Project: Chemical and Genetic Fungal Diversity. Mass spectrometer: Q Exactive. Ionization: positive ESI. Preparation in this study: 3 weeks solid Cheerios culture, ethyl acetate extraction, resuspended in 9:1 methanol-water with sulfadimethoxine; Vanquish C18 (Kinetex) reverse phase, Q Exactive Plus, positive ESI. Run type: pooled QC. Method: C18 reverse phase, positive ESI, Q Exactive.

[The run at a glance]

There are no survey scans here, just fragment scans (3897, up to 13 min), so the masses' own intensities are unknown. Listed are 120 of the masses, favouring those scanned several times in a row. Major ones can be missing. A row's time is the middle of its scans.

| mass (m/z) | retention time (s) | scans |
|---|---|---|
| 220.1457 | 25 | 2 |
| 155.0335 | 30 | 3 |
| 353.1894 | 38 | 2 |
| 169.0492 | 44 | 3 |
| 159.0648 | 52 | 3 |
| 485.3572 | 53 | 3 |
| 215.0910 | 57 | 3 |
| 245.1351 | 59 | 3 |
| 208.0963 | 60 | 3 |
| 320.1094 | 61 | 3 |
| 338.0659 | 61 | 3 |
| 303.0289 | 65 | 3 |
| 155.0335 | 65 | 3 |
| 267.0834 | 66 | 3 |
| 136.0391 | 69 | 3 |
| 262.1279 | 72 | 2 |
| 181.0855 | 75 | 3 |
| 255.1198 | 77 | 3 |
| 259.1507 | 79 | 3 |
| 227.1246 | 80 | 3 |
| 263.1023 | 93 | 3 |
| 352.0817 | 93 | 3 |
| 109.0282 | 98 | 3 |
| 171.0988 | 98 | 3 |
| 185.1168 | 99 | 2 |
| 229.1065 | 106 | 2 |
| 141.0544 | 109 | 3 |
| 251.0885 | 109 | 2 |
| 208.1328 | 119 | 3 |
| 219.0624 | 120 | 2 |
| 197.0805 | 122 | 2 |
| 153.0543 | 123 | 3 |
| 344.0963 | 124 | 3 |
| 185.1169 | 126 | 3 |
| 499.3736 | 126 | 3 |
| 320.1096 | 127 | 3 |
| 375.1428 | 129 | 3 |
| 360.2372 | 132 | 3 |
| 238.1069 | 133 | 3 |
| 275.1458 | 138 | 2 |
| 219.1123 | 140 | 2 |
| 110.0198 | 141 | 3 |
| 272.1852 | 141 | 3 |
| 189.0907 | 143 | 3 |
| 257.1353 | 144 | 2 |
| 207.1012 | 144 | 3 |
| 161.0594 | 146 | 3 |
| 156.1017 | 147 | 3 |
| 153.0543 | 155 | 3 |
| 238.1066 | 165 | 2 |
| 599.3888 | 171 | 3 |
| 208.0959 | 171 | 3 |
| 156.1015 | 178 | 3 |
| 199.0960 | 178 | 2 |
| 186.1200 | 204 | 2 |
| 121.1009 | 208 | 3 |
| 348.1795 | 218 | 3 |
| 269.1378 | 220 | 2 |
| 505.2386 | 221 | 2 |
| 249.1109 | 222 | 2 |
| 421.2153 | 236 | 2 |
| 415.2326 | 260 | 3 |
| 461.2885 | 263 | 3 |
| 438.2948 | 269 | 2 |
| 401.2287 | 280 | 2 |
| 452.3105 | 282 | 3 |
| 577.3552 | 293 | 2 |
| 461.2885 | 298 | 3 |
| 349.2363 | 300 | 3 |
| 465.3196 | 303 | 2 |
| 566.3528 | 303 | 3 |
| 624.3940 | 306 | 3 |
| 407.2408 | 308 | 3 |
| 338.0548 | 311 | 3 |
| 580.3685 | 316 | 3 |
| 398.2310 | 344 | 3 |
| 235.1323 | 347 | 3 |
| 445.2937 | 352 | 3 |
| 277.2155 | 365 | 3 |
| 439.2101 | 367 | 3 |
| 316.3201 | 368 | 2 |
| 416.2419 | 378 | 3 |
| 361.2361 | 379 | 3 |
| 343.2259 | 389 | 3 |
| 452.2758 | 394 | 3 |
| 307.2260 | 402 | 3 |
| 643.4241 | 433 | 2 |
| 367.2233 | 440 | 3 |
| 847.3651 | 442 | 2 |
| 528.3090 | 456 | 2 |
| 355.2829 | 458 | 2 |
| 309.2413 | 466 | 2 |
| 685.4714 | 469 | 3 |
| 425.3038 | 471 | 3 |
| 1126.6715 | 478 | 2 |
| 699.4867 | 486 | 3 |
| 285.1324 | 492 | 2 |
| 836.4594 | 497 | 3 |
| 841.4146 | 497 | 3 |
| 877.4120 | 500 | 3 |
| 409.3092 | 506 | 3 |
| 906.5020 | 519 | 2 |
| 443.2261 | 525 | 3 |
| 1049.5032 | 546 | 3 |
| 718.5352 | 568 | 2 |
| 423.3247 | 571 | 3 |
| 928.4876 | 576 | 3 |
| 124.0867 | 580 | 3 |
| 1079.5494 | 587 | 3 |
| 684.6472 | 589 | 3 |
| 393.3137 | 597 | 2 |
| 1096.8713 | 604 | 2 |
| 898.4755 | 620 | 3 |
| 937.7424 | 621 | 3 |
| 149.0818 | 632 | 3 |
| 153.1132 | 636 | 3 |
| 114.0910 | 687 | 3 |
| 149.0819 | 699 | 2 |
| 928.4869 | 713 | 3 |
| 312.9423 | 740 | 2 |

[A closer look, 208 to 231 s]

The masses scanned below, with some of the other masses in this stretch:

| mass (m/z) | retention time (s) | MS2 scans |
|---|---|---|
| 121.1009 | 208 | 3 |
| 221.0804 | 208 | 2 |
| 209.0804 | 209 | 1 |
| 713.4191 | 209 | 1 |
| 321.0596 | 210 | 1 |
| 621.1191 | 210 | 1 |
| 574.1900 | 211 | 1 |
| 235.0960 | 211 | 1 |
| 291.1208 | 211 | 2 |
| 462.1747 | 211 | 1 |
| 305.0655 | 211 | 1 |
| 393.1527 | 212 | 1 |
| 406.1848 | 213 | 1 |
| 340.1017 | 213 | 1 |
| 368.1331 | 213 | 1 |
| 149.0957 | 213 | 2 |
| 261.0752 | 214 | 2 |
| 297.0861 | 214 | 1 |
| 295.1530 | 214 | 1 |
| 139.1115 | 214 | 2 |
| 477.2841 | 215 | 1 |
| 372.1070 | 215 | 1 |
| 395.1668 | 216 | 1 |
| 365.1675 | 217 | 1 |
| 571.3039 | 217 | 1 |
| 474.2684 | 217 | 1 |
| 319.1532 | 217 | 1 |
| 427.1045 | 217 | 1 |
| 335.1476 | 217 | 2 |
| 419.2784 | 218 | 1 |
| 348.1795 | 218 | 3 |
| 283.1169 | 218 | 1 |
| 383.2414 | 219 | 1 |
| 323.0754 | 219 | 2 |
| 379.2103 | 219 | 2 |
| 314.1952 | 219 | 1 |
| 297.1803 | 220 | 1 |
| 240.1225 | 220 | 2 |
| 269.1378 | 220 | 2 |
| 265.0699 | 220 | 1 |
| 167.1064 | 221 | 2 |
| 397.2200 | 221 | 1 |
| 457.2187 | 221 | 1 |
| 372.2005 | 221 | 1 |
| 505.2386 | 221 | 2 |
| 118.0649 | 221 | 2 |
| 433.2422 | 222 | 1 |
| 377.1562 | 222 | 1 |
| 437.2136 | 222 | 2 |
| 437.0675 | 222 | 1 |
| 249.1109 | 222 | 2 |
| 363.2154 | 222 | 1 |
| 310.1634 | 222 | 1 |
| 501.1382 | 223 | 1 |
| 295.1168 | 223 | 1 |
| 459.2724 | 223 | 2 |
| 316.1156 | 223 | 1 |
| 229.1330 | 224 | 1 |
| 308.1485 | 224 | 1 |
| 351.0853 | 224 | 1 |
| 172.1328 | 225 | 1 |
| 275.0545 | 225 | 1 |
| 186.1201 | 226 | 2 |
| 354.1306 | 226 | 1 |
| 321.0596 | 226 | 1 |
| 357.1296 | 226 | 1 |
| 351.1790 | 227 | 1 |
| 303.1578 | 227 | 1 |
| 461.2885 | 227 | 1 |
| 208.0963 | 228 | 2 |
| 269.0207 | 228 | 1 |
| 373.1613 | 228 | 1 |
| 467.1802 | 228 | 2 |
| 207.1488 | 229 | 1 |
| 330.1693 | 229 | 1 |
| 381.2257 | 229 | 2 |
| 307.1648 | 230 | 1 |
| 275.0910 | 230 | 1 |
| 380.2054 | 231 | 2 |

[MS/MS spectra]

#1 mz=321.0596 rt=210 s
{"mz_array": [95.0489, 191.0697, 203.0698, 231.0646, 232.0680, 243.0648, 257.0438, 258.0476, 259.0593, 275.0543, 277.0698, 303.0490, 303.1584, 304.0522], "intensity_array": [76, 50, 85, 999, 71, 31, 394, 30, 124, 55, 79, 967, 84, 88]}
C15H13O8+; most likely C15H12O8 as [M+H]+. No structure assigned.
Peaks:
  303.0490: C15H11O7+ loss of H2O
  277.0698: C14H13O6+ loss of CO2
  275.0543: C14H11O6+ loss of CH2O2
  259.0593: C14H11O5+ loss of CH2O3
  257.0438: C14H9O5+ loss of CH2O2 + H2O
  231.0646: C13H11O4+ loss of C2H2O4
  203.0698: C12H11O3+
  191.0697: C11H11O3+
  95.0489: C6H7O+

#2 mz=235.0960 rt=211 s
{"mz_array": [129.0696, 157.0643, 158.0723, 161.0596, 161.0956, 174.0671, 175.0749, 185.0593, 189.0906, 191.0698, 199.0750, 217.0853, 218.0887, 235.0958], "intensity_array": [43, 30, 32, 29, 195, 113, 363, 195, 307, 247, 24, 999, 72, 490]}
Ion formula C13H15O4+; adduct and structure open.
Peaks:
  235.0958: precursor
  217.0853: C13H13O3+ loss of H2O
  191.0698: C11H11O3+ loss of C2H4O
  189.0906: C12H13O2+ loss of CH2O2
  185.0593: C12H9O2+
  175.0749: C11H11O2+ loss of C2H4O2
  174.0671: C11H10O2+•
  161.0956: C11H13O+ loss of C2H2O3
  129.0696: C10H9+

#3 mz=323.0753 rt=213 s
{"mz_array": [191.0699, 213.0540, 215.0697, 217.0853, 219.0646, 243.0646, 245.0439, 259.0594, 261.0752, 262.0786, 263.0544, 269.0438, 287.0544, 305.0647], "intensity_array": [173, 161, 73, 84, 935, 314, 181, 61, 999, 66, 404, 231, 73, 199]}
Ion formula C15H15O8+; adduct and structure open.
Peaks:
  305.0647: C15H13O7+ loss of H2O
  287.0544: C15H11O6+ loss of 2 H2O
  269.0438: C15H9O5+ loss of 3 H2O
  263.0544: C13H11O6+ loss of C2H4O2
  261.0752: C14H13O5+ loss of CH2O3
  259.0594: C14H11O5+ loss of CH2O2 + H2O
  245.0439: C13H9O5+ loss of C2H6O3
  243.0646: C14H11O4+ loss of CH4O4
  219.0646: C12H11O4+
  217.0853: C13H13O3+
  215.0697: C13H11O3+
  213.0540: C13H9O3+
  191.0699: C11H11O3+

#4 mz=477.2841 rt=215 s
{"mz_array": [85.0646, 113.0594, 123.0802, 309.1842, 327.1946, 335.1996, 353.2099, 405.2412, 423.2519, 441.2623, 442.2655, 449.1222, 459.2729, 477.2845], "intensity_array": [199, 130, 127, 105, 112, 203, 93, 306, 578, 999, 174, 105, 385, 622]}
Ion formula C27H41O7+; adduct and structure open.
Peaks:
  477.2845: precursor
  459.2729: C27H39O6+ loss of H2O
  441.2623: C27H37O5+ loss of 2 H2O
  423.2519: C27H35O4+ loss of 3 H2O
  405.2412: C27H33O3+
  327.1946: C21H27O3+
  123.0802: C8H11O+
  113.0594: C6H9O2+
  85.0646: C5H9O+

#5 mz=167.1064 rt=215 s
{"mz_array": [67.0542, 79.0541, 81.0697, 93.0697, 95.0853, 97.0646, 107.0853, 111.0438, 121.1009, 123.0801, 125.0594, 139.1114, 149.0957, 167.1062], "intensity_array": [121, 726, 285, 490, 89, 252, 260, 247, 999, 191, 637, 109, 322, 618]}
Ion formula C10H15O2+; adduct and structure open.
Peaks:
  167.1062: precursor
  149.0957: C10H13O+ loss of H2O
  139.1114: C9H15O+ loss of CO
  125.0594: C7H9O2+ loss of C3H6
  123.0801: C8H11O+ loss of C2H4O
  121.1009: C9H13+ loss of CH2O2
  111.0438: C6H7O2+ loss of C4H8
  107.0853: C8H11+ loss of C2H4O2
  97.0646: C6H9O+ loss of C4H6O
  95.0853: C7H11+ loss of C3H4O2
  93.0697: C7H9+ loss of C3H6O2
  81.0697: C6H9+ loss of C4H6O2
  79.0541: C6H7+ loss of C4H8O2
  67.0542: C5H7+

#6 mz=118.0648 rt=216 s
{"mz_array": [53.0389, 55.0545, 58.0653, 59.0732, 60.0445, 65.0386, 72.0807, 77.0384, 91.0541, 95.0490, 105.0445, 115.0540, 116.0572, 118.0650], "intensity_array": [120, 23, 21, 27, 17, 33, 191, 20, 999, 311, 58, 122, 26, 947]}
Ion formula C8H8N+; adduct and structure open.
Peaks:
  118.0650: precursor
  91.0541: C7H7+ loss of HCN
  53.0389: C4H5+ loss of C4H3N

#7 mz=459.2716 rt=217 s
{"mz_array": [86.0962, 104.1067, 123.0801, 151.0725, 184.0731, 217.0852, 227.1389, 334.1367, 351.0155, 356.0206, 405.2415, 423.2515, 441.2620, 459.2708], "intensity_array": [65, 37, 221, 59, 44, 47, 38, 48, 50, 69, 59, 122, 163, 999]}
Precursor loses H2O to 441.2620, 2 H2O to 423.2515, 3 H2O to 405.2415. Fragments with one fitting formula: 123.0801 C8H11O+, 104.1067 C5H14NO+, 86.0962 C5H12N+. Ranked ion formulas (unconfirmed): C26H36N4NaO2+, score 0.10.

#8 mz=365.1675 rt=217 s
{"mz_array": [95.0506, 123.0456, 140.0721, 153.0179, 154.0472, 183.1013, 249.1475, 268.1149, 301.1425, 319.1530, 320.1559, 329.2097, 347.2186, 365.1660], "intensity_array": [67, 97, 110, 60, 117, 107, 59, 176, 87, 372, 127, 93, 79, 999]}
C16H26N2NaO6+; most likely C16H26N2O6 as [M+Na]+. No structure assigned.

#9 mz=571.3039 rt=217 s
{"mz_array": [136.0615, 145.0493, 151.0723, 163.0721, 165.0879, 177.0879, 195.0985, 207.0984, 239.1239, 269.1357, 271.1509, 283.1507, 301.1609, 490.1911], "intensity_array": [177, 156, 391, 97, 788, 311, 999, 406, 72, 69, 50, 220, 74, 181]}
Fragments with one fitting formula: 145.0493 C6H9O4+, 136.0615 C5H6N5+.

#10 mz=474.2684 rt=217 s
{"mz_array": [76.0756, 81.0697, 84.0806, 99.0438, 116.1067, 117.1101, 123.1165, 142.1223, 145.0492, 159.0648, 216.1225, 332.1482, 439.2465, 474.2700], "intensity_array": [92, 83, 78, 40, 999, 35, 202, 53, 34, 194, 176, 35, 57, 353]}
Ion formula probably C23H40NO9+.
Peaks:
  474.2700: precursor
  216.1225: C10H18NO4+
  159.0648: C7H11O4+
  142.1223: C8H16NO+
  123.1165: C9H15+
  116.1067: C6H14NO+
  99.0438: C5H7O2+
  84.0806: C5H10N+
  81.0697: C6H9+
  76.0756: C3H10NO+

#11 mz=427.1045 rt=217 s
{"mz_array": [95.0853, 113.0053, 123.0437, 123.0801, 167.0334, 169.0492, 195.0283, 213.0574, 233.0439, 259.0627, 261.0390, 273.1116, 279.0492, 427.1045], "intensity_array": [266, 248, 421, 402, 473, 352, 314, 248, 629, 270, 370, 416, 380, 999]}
C19H23O9S+; most likely C19H22O9S as [M+H]+. No structure assigned.
Peaks:
  427.1045: precursor
  279.0492: C13H11O7+
  273.1116: C16H17O4+
  261.0390: C13H9O6+
  259.0627: C11H15O5S+
  233.0439: C12H9O5+
  213.0574: C10H13O3S+
  195.0283: C9H7O5+
  169.0492: C8H9O4+
  167.0334: C8H7O4+
  123.0801: C8H11O+
  123.0437: C7H7O2+
  113.0053: C5H5OS+
  95.0853: C7H11+
Candidates for C19H22O9S [M+H]+, with the chance of each:
  Cyclosulfoxicurvularin, CC1CCCC2C(C(=O)c3c(O)cc(O)cc3CC(=O)O1)C(O)(C(=O)O)C[S+]2[O-] (20%)
  other (80%)

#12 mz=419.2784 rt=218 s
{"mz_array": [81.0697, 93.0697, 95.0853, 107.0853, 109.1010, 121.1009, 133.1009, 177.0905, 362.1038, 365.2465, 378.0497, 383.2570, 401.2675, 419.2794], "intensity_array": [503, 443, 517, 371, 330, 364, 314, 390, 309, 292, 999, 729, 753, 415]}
Ion formula C25H39O5+; adduct and structure open.
Peaks:
  419.2794: precursor
  401.2675: C25H37O4+ loss of H2O
  383.2570: C25H35O3+ loss of 2 H2O
  365.2465: C25H33O2+ loss of 3 H2O
  177.0905: C11H13O2+
  133.1009: C10H13+
  121.1009: C9H13+
  109.1010: C8H13+
  107.0853: C8H11+
  95.0853: C7H11+
  93.0697: C7H9+
  81.0697: C6H9+

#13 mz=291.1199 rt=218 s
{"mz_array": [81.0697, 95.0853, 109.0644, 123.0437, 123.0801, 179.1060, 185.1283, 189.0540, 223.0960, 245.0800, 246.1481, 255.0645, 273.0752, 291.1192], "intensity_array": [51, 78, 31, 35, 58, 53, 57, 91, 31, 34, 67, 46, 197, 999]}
Ion formula probably C14H20NaO5+. A better scan would help confirm this.
Peaks:
  291.1192: precursor
  223.0960: C12H15O4+ loss of C2H5NaO
  189.0540: C11H9O3+
  179.1060: C11H15O2+
  123.0801: C8H11O+
  123.0437: C7H7O2+
  109.0644: C7H9O+
  95.0853: C7H11+
  81.0697: C6H9+

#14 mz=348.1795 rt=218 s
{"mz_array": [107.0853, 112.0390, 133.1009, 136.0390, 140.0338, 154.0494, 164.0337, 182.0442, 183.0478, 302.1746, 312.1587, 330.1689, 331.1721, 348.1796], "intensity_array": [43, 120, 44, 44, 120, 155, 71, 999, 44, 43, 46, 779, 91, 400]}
C19H26NO5+; most likely C19H25NO5 as [M+H]+. No structure assigned.
Peaks:
  348.1796: precursor
  330.1689: C19H24NO4+ loss of H2O
  312.1587: C19H22NO3+ loss of 2 H2O
  302.1746: C18H24NO3+ loss of CH2O2
  182.0442: C8H8NO4+
  164.0337: C8H6NO3+
  154.0494: C7H8NO3+
  140.0338: C6H6NO3+
  136.0390: C7H6NO2+
  133.1009: C10H13+
  112.0390: C5H6NO2+
  107.0853: C8H11+

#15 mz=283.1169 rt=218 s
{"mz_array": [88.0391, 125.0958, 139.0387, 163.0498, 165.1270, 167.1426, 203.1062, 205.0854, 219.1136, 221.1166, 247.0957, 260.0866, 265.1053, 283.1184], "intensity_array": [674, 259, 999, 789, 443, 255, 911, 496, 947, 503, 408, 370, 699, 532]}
Precursor loses H2O to 265.1053, 2 H2O to 247.0957. Fragments with one fitting formula: 165.1270 C11H17O+, 139.0387 C7H7O3+, 125.0958 C8H13O+, 88.0391 C3H6NO2+.

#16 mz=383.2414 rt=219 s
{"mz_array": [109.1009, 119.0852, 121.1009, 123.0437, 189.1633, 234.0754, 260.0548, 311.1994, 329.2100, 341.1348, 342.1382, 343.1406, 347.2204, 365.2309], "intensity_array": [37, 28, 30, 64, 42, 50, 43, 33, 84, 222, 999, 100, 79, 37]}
C21H35O6+; most likely C21H34O6 as [M+H]+. No structure assigned. Much of the strong signal is not assigned to this ion.

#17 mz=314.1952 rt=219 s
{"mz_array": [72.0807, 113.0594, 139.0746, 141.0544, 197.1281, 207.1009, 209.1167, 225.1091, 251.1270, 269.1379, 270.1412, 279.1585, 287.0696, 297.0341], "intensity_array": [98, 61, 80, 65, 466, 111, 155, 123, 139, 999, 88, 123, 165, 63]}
C16H28NO5+; most likely C16H24O5 as [M+NH4]+. No structure assigned.
Peaks:
  279.1585: C16H23O4+ loss of H2O + NH3
  269.1379: C14H21O5+ loss of C2H7N
  251.1270: C14H19O4+
  209.1167: C12H17O3+
  141.0544: C7H9O3+
  139.0746: C8H11O2+
  113.0594: C6H9O2+

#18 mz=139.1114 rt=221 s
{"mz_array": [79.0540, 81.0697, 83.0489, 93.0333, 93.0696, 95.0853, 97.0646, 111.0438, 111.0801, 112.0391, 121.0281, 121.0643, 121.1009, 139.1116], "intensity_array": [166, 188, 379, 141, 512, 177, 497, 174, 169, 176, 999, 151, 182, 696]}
Ion formula C9H15O+; adduct and structure open. Possibly formed in the source.
Peaks:
  139.1116: precursor
  121.1009: C9H13+ loss of H2O
  111.0801: C7H11O+ loss of C2H4
  97.0646: C6H9O+ loss of C3H6
  95.0853: C7H11+ loss of C2H4O
  93.0696: C7H9+ loss of C2H6O
  83.0489: C5H7O+ loss of C4H8
  81.0697: C6H9+ loss of C3H6O
  79.0540: C6H7+ loss of C3H8O

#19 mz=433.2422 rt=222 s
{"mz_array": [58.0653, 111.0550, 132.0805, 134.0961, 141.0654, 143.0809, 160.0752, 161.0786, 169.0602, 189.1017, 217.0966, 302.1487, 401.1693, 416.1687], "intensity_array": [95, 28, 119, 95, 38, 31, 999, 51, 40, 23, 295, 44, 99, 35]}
Ion formula probably C22H33N4O5+.
Peaks:
  302.1487: C16H20N3O3+
  217.0966: C12H13N2O2+
  160.0752: C10H10NO+
  134.0961: C9H12N+
  132.0805: C9H10N+
  58.0653: C3H8N+
Candidates for C22H32N4O5 [M+H]+, with the chance of each:
  CC(C)CC1NC(=O)C(C)N(C)C(=O)CNC(=O)C(C(O)c2ccccc2)N(C)C1=O (22%)
  other (78%)

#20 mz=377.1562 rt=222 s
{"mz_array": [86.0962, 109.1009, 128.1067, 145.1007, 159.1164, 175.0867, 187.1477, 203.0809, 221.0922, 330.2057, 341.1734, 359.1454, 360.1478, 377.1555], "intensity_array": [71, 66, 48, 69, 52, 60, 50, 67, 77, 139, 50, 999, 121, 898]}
C18H26NaO7+; most likely C18H26O7 as [M+Na]+. No structure assigned.
Peaks:
  377.1555: precursor
  359.1454: C18H24NaO6+ loss of H2O
  187.1477: C14H19+
  159.1164: C12H15+
  145.1007: C11H13+
  109.1009: C8H13+

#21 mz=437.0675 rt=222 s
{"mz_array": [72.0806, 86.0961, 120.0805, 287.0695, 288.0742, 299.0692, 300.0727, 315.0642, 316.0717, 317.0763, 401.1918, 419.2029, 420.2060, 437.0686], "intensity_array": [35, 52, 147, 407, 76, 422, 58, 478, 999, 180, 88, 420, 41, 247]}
Fragments with one fitting formula: 120.0805 C8H10N+, 86.0961 C5H12N+. Ranked ion formulas (unconfirmed): C15H21N2O9S2+, score 0.21.

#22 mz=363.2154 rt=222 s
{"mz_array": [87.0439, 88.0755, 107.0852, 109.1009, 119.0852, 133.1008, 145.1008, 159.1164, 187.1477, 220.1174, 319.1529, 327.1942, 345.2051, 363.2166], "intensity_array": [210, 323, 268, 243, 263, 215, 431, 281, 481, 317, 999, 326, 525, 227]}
C21H31O5+; most likely C21H30O5 as [M+H]+. No structure assigned.
Peaks:
  363.2166: precursor
  345.2051: C21H29O4+ loss of H2O
  327.1942: C21H27O3+ loss of 2 H2O
  319.1529: C18H23O5+ loss of C3H8
  187.1477: C14H19+
  159.1164: C12H15+
  145.1008: C11H13+
  133.1008: C10H13+
  119.0852: C9H11+
  109.1009: C8H13+
  107.0852: C8H11+
  87.0439: C4H7O2+

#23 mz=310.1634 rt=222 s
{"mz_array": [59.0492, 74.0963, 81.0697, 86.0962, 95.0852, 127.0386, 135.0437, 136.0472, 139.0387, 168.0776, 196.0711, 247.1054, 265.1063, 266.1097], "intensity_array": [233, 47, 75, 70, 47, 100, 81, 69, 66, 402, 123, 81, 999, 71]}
C16H24NO5+; most likely C16H20O5 as [M+NH4]+. No structure assigned.
Peaks:
  265.1063: C14H17O5+ loss of C2H7N
  168.0776: C9H12O3+•
  139.0387: C7H7O3+
  135.0437: C8H7O2+
  127.0386: C6H7O3+
  95.0852: C7H11+
  81.0697: C6H9+
  59.0492: C3H7O+

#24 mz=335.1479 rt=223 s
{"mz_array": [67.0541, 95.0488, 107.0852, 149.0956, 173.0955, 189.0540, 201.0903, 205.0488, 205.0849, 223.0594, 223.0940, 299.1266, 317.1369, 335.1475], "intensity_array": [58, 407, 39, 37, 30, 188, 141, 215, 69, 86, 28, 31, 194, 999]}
Ion formula C18H23O6+; adduct and structure open.
Peaks:
  335.1475: precursor
  317.1369: C18H21O5+ loss of H2O
  299.1266: C18H19O4+ loss of 2 H2O
  223.0594: C11H11O5+
  205.0849: C12H13O3+
  205.0488: C11H9O4+
  201.0903: C13H13O2+
  189.0540: C11H9O3+
  173.0955: C12H13O+
  149.0956: C10H13O+
  107.0852: C8H11+
  95.0488: C6H7O+
  67.0541: C5H7+

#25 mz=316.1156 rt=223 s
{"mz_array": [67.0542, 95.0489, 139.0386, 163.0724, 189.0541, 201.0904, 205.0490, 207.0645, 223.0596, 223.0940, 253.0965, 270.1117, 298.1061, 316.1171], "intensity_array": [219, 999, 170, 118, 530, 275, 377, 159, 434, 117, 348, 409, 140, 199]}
Likely calcium adduct ion: CaC11H22N3O5+.

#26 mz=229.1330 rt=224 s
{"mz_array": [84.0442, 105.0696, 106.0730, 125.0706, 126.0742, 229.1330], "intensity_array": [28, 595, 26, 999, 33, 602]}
C14H17N2O+; most likely C14H16N2O as [M+H]+. No structure assigned.
Peaks:
  229.1330: precursor
  125.0706: C6H9N2O+
  105.0696: C8H9+

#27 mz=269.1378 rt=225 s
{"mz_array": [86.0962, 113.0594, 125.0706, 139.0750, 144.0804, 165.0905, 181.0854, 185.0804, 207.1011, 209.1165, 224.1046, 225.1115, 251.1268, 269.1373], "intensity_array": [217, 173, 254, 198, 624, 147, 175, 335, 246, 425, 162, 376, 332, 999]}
Precursor loses H2O to 251.1268, C2H4O2 to 209.1165. Fragments with one fitting formula: 144.0804 C10H10N+, 125.0706 C6H9N2O+, 113.0594 C6H9O2+, 86.0962 C5H12N+.

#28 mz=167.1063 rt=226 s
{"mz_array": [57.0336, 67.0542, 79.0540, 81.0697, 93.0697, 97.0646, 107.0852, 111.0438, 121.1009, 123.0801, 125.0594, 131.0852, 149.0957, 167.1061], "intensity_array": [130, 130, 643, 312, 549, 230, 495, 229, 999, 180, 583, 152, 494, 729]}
Ion formula C10H15O2+; adduct and structure open. Possibly formed in the source.
Peaks:
  167.1061: precursor
  149.0957: C10H13O+ loss of H2O
  131.0852: C10H11+ loss of 2 H2O
  125.0594: C7H9O2+ loss of C3H6
  123.0801: C8H11O+ loss of C2H4O
  121.1009: C9H13+ loss of CH2O2
  111.0438: C6H7O2+ loss of C4H8
  107.0852: C8H11+ loss of C2H4O2
  97.0646: C6H9O+ loss of C4H6O
  93.0697: C7H9+ loss of C3H6O2
  81.0697: C6H9+ loss of C4H6O2
  79.0540: C6H7+ loss of C4H8O2
  67.0542: C5H7+
  57.0336: C3H5O+

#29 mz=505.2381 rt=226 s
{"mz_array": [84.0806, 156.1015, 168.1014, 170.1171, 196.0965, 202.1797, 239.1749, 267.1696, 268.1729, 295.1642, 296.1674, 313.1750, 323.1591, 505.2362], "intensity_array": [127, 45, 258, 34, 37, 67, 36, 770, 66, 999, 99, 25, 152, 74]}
Fragments with one fitting formula: 84.0806 C5H10N+. Ranked ion formulas (unconfirmed): C23H41N2O6S2+, score 0.09.

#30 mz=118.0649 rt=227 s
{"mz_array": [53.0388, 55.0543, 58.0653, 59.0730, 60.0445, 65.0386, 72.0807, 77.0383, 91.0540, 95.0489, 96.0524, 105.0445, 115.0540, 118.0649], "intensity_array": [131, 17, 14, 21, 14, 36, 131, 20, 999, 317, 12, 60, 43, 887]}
Ion formula C8H8N+; adduct and structure open.
Peaks:
  118.0649: precursor
  91.0540: C7H7+ loss of HCN
  53.0388: C4H5+ loss of C4H3N

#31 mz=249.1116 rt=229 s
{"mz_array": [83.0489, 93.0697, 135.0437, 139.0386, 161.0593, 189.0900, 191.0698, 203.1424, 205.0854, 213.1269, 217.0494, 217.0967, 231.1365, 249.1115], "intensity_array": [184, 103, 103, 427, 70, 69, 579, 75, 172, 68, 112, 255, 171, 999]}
Ion formula C14H17O4+; adduct and structure open.
Peaks:
  249.1115: precursor
  205.0854: C12H13O3+ loss of C2H4O
  191.0698: C11H11O3+ loss of C3H6O
  189.0900: C12H13O2+ loss of C2H4O2
  161.0593: C10H9O2+ loss of C4H8O2
  139.0386: C7H7O3+
  135.0437: C8H7O2+
  93.0697: C7H9+
  83.0489: C5H7O+
Candidates for C14H16O4 [M+H]+, with the chance of each:
  nigerapyrone D, COc1cc(C=CC(C)=CC(C)=O)oc(=O)c1C (31%)
  C=C(C)Cc1ccc2c(c1O)C(=O)OC(C)(C)O2 (6%)
  other (63%)

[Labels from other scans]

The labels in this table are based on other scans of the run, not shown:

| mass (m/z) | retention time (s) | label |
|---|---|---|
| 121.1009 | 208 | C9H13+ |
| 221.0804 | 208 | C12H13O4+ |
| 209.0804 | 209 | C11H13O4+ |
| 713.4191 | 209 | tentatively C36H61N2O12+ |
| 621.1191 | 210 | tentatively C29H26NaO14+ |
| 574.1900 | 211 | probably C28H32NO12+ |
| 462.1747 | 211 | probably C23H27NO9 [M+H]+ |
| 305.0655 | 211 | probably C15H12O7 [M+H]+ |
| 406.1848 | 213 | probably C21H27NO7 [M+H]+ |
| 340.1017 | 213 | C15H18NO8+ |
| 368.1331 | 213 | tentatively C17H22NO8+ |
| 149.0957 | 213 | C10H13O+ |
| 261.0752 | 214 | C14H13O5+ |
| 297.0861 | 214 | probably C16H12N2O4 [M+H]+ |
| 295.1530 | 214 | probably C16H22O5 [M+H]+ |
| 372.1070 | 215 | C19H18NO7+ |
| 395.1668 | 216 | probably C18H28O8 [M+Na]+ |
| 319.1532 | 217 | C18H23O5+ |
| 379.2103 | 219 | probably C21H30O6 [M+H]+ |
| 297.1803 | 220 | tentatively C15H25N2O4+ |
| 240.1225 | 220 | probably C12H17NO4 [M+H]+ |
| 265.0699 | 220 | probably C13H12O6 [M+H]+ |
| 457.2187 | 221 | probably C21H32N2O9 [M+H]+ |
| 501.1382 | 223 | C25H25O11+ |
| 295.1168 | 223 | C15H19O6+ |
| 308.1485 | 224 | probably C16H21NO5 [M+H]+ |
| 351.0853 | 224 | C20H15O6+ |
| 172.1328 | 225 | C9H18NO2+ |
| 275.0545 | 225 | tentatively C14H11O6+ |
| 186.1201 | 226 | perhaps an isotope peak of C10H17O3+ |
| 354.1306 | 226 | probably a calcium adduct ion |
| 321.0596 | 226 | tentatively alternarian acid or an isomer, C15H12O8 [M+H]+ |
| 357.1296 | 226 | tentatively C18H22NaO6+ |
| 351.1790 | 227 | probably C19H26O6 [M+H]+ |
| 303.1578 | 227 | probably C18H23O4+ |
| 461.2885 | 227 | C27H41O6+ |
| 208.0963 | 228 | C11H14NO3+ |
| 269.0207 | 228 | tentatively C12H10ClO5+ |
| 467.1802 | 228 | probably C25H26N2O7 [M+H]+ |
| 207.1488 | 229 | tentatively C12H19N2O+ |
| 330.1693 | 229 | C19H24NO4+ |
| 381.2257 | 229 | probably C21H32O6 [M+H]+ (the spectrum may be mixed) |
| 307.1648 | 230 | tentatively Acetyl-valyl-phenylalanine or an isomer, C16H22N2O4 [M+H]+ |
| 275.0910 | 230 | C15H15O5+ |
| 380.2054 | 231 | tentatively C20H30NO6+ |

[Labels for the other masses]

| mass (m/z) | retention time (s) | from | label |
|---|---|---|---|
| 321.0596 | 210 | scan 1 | probably C15H12O8 [M+H]+ |
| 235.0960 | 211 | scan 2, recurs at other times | C13H15O4+ (perhaps background, or a peak's tail) |
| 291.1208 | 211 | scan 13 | tentatively C14H20NaO5+ |
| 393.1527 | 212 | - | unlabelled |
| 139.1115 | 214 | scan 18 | C9H15O+ |
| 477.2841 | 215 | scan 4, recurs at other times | C27H41O7+ (perhaps background, or a peak's tail) |
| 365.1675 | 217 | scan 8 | probably C16H26N2O6 [M+Na]+ |
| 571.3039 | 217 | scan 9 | unlabelled |
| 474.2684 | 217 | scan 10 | tentatively C23H40NO9+ |
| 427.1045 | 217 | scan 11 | probably C19H22O9S [M+H]+ |
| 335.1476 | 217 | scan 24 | C18H23O6+ |
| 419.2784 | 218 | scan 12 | C25H39O5+ |
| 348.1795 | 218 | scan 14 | probably C19H25NO5 [M+H]+ |
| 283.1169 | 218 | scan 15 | unlabelled |
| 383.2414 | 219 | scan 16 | probably C21H34O6 [M+H]+ (the spectrum may be mixed) |
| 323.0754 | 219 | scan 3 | C15H15O8+ |
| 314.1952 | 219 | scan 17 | probably C16H24O5 [M+NH4]+ |
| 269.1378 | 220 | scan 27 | unlabelled |
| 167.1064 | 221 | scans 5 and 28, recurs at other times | C10H15O2+ (perhaps background, or a peak's tail) |
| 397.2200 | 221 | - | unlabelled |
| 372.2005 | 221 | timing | probably [M+NH4]+ of the molecule that gives 377.1562 (C18H26O7) |
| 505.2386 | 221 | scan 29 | unlabelled |
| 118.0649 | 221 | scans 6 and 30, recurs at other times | C8H8N+ (perhaps background, or a peak's tail) |
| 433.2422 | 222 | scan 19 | tentatively C22H33N4O5+ |
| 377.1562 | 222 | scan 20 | probably C18H26O7 [M+Na]+ |
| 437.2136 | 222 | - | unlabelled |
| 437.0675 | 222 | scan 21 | unlabelled |
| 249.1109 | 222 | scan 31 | C14H17O4+ |
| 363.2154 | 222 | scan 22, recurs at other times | probably C21H30O5 [M+H]+ (perhaps background, or a peak's tail) |
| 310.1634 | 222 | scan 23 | probably C16H20O5 [M+NH4]+ |
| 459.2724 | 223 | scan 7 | unlabelled |
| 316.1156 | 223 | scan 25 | probably a calcium adduct ion |
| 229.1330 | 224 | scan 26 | probably C14H16N2O [M+H]+ |
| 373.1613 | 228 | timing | probably [M+Na]+ of the molecule that gives 351.1790 (C19H26O6) |

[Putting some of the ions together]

- At 222 s, 2 masses probably come from one molecule, C18H26O7: 377.1562 [M+Na]+ and 372.2005 [M+NH4]+.
- At 227 s, 2 masses probably come from one molecule, C19H26O6: 351.1790 [M+H]+ and 373.1613 [M+Na]+.